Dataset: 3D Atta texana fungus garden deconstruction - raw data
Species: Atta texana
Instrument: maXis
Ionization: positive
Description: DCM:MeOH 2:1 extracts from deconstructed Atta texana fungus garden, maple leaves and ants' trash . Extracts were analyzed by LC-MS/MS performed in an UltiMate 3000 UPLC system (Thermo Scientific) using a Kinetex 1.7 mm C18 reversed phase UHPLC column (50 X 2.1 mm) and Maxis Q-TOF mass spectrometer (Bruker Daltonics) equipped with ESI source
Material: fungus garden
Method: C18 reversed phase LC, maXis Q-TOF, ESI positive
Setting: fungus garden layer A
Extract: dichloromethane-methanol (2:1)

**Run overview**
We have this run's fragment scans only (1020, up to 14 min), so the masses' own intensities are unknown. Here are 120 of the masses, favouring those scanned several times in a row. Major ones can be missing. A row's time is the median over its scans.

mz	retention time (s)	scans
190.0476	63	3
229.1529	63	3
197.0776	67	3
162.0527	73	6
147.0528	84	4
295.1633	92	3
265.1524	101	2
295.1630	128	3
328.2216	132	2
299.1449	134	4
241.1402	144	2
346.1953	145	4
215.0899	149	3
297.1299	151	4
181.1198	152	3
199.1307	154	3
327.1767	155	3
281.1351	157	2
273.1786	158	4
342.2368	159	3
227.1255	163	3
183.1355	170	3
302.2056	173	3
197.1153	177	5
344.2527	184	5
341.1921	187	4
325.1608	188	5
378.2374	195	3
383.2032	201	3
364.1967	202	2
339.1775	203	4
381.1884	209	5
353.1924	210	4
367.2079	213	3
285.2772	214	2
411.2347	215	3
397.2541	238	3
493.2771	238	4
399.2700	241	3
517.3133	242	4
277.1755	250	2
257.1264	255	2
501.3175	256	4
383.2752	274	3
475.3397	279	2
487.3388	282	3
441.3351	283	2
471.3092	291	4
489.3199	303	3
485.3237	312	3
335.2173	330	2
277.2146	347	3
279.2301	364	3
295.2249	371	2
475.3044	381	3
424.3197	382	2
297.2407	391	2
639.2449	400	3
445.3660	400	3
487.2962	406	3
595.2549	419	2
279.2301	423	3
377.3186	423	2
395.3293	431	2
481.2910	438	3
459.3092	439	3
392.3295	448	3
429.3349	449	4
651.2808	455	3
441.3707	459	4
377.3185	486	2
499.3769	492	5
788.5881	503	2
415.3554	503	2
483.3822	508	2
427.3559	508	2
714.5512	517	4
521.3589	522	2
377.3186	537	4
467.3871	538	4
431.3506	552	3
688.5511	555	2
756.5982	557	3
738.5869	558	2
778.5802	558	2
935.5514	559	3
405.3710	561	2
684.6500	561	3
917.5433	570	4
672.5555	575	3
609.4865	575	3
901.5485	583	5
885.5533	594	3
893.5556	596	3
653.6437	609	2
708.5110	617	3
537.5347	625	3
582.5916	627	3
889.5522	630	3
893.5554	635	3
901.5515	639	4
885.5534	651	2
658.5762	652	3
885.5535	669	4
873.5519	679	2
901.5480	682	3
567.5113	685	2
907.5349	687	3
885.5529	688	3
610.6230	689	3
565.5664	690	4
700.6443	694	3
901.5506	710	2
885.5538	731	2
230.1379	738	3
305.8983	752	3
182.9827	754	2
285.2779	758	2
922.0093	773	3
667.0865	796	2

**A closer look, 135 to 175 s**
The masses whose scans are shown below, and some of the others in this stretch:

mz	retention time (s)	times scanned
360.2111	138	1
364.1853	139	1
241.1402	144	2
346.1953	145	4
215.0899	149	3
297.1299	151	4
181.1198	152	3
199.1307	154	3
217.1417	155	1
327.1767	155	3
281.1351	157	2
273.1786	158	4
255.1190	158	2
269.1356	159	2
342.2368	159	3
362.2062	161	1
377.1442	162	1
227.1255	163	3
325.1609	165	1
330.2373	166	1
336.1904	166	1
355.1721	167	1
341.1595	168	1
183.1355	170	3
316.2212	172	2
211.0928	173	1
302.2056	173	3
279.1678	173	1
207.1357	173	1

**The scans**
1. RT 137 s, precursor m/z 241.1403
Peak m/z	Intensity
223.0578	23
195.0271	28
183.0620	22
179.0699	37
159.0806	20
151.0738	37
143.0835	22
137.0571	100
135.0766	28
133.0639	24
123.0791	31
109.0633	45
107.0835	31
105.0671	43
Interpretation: A weak lead: MG 8:0, C11H22O4, [M+Na]+.

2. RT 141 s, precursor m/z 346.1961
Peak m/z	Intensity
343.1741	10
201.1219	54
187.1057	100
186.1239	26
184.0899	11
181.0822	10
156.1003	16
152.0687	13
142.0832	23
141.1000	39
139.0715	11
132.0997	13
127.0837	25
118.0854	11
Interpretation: By mass alone: 118.0854 C5H12NO2+. No confident formula. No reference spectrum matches.

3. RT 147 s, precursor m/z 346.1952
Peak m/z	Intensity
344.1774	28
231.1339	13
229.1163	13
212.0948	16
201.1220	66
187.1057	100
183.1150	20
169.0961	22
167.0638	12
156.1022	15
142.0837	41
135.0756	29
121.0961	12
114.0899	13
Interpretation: No confident formula. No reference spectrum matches.

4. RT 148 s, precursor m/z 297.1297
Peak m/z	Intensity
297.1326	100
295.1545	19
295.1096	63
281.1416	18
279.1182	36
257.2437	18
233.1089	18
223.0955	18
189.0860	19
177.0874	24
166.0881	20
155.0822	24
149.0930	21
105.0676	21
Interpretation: Mass differences fit H2O to 279.1182. No confident formula. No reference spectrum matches.

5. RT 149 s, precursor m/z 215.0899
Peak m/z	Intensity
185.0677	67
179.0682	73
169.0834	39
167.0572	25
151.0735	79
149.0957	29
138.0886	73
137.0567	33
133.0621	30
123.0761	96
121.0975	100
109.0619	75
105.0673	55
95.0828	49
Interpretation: Ion formula probably C10H15O5+. Much of the strong signal is not assigned to this ion.

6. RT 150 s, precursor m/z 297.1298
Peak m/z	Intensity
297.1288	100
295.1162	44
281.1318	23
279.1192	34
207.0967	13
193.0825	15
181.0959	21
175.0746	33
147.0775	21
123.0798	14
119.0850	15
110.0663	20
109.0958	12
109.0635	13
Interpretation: Ion formula probably C13H22NaO6+. A better scan would help confirm this.

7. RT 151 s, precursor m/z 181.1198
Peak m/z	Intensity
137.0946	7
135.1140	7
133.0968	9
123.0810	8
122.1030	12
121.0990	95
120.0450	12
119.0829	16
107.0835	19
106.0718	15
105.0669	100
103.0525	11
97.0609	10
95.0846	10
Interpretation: By mass alone: 123.0810 C8H11O+, 95.0846 C7H11+. No confident formula. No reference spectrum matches.

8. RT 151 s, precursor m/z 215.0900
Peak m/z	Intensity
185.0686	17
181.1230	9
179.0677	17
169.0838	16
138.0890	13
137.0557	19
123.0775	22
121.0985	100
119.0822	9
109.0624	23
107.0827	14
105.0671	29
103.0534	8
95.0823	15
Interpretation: Ion formula probably C10H15O5+. Much of the strong signal is not assigned to this ion.

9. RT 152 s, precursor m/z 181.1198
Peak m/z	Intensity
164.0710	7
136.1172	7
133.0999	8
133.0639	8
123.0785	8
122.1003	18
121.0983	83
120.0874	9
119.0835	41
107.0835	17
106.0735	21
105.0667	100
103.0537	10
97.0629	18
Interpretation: No confident formula. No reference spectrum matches.

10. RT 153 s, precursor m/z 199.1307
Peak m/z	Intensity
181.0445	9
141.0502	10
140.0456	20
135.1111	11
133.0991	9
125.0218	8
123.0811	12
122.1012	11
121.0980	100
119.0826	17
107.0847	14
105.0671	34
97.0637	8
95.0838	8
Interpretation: By mass alone: 123.0811 C8H11O+, 107.0847 C8H11+. No confident formula. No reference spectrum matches.

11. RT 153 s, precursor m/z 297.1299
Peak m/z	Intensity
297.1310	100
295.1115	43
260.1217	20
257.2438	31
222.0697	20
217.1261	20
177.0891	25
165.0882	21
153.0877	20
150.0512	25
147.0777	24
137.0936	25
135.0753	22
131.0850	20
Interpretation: Ion formula probably C13H22NaO6+. A better scan would help confirm this.

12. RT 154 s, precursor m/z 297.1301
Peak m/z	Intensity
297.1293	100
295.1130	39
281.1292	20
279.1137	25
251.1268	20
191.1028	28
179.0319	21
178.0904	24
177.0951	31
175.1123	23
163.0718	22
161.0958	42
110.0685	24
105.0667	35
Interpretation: Ion formula probably C13H22NaO6+.

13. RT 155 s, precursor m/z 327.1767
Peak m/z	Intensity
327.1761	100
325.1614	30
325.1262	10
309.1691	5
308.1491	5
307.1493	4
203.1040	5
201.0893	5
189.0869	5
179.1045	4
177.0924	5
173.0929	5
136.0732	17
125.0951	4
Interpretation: No confident formula. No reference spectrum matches.

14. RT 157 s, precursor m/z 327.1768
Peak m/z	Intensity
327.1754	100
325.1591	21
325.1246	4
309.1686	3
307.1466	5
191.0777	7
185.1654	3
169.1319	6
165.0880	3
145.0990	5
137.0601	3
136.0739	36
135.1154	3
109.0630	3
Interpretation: No confident formula. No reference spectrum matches.

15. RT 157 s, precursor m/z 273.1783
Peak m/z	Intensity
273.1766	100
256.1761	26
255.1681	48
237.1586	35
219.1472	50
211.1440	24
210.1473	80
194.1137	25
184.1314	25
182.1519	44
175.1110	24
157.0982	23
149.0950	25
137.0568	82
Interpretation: Mass differences fit H2O to 255.1681, 2 H2O to 237.1586, 3 H2O to 219.1472. No confident formula. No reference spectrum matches.

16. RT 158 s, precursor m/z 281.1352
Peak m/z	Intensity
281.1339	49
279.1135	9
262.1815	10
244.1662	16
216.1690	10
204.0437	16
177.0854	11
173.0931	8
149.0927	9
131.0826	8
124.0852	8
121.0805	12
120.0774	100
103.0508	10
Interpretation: Likely formula C13H22O5 ([M+Na]+, ion C13H22NaO5+). Another ion of the same compound would help confirm this. Confidence 0.75.
Peak assignments: 281.1339 = C13H22NaO5+ (precursor); 173.0931 = C10H14NaO+; 149.0927 = C8H14NaO+

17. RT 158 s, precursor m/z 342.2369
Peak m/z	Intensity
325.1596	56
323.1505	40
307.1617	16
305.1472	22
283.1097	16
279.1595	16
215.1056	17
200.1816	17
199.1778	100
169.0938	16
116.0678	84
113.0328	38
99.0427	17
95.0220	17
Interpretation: Ion formula probably C17H32N3O4+. A better scan would help confirm this.

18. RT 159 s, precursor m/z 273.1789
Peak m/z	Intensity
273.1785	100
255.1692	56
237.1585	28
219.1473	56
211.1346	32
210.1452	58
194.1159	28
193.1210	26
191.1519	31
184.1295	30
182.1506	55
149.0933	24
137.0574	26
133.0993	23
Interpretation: Mass differences fit H2O to 255.1692, 2 H2O to 237.1585, 3 H2O to 219.1473. No confident formula. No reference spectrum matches.

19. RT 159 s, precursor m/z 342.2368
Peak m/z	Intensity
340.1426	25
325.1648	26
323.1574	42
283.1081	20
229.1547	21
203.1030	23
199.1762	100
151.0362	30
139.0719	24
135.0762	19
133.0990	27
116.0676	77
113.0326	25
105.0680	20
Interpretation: Ion formula probably C17H32N3O4+. A better scan would help confirm this.

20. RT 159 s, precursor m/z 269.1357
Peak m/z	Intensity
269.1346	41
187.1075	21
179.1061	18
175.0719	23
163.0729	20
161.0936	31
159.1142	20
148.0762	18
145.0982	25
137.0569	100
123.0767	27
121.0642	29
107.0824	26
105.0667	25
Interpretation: Mass differences fit C6H10O5 to 107.0824. No confident formula. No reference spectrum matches.

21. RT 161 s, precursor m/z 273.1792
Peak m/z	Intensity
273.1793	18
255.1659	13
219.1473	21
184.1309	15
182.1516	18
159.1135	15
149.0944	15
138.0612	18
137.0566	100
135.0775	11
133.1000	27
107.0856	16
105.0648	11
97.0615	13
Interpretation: Ion formula probably C13H25N2O4+. A better scan would help confirm this.

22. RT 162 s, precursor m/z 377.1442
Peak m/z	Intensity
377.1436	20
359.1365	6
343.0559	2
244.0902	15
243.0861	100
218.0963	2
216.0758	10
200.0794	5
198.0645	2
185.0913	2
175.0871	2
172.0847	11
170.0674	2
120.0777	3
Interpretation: Best structure, with high confidence: Riboflavin, Cc1cc2nc3c(=O)[nH]c(=O)nc-3n(CC(O)C(O)C(O)CO)c2cc1C (C17H20N4O6, [M+H]+). Confidence 0.92. Class: Pteridines and derivatives.
Chance of each structure for C17H20N4O6 [M+H]+: Riboflavin, Cc1cc2nc3c(=O)[nH]c(=O)nc-3n(CC(O)C(O)C(O)CO)c2cc1C: 92%; not listed: 8%
Peak assignments: 377.1436 = C17H21N4O6+ (precursor); 359.1365 = C17H19N4O5+ loss of H2O; 243.0861 = C11H15O6+; 216.0758 = C11H10N3O2+

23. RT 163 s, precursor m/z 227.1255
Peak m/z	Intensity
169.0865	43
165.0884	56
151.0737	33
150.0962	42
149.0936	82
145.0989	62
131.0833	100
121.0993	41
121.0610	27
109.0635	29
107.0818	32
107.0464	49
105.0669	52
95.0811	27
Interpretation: By mass alone: 169.0865 C9H13O3+. Formula candidates: C10H20NaO4+, score 0.09. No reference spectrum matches.

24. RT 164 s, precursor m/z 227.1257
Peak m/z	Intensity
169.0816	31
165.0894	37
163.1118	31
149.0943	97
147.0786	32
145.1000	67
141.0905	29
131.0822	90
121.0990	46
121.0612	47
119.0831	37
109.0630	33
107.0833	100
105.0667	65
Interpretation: No confident formula. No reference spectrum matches.

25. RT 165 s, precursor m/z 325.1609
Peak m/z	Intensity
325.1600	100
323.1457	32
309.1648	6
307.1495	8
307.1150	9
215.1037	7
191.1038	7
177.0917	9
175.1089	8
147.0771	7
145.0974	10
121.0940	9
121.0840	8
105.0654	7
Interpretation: Ion formula probably C15H26NaO6+. A better scan would help confirm this.

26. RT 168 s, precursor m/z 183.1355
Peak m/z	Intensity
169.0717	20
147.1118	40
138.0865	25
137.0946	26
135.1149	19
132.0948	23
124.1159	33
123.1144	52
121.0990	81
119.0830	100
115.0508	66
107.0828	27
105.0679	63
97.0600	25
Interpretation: Ion formula probably C9H20NaO2+.

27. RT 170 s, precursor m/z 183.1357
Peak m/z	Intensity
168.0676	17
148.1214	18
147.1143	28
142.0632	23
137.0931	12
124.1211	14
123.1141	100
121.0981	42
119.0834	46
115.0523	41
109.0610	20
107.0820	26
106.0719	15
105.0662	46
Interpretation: Mass differences fit 2 H2O to 147.1143, C2H6O to 137.0931, C2H4O2 to 123.1141. No confident formula. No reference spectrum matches.

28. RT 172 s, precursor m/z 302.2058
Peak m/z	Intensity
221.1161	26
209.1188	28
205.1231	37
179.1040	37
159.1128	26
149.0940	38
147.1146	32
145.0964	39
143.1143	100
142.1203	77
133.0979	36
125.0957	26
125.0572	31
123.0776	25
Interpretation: Ion formula probably C14H28N3O4+. A better scan would help confirm this.

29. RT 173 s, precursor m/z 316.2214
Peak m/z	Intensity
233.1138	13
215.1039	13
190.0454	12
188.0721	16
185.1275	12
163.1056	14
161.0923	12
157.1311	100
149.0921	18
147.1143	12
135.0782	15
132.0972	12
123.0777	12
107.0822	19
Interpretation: By mass alone: 149.0921 C5H13N2O3+. No confident formula. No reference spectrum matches.

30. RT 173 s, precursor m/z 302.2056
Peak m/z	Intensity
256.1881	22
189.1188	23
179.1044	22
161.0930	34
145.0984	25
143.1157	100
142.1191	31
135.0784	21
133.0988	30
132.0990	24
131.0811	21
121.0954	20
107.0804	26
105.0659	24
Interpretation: Ion formula probably C14H28N3O4+. A better scan would help confirm this.

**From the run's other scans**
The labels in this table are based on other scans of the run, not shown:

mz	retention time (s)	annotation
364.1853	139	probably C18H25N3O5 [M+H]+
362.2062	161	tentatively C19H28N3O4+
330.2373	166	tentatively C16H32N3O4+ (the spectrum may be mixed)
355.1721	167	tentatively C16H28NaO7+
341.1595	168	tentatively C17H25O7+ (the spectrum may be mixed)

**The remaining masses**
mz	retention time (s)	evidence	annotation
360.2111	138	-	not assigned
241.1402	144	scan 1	tentatively MG 8:0, C11H22O4 [M+Na]+
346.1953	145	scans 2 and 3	not assigned
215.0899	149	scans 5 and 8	tentatively C10H15O5+ (the spectrum may be mixed)
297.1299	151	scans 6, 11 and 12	tentatively C13H22NaO6+
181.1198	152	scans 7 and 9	not assigned
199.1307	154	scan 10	not assigned
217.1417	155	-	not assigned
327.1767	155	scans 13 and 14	not assigned
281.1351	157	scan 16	probably C13H22O5 [M+Na]+
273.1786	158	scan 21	tentatively C13H25N2O4+
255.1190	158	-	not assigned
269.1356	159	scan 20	not assigned
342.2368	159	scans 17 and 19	tentatively C17H32N3O4+
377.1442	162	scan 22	Riboflavin, C17H20N4O6 [M+H]+
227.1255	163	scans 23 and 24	not assigned
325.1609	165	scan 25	tentatively C15H26NaO6+
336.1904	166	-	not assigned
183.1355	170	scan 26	tentatively C9H20NaO2+
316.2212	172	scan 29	not assigned
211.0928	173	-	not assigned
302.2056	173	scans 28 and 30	tentatively C14H28N3O4+
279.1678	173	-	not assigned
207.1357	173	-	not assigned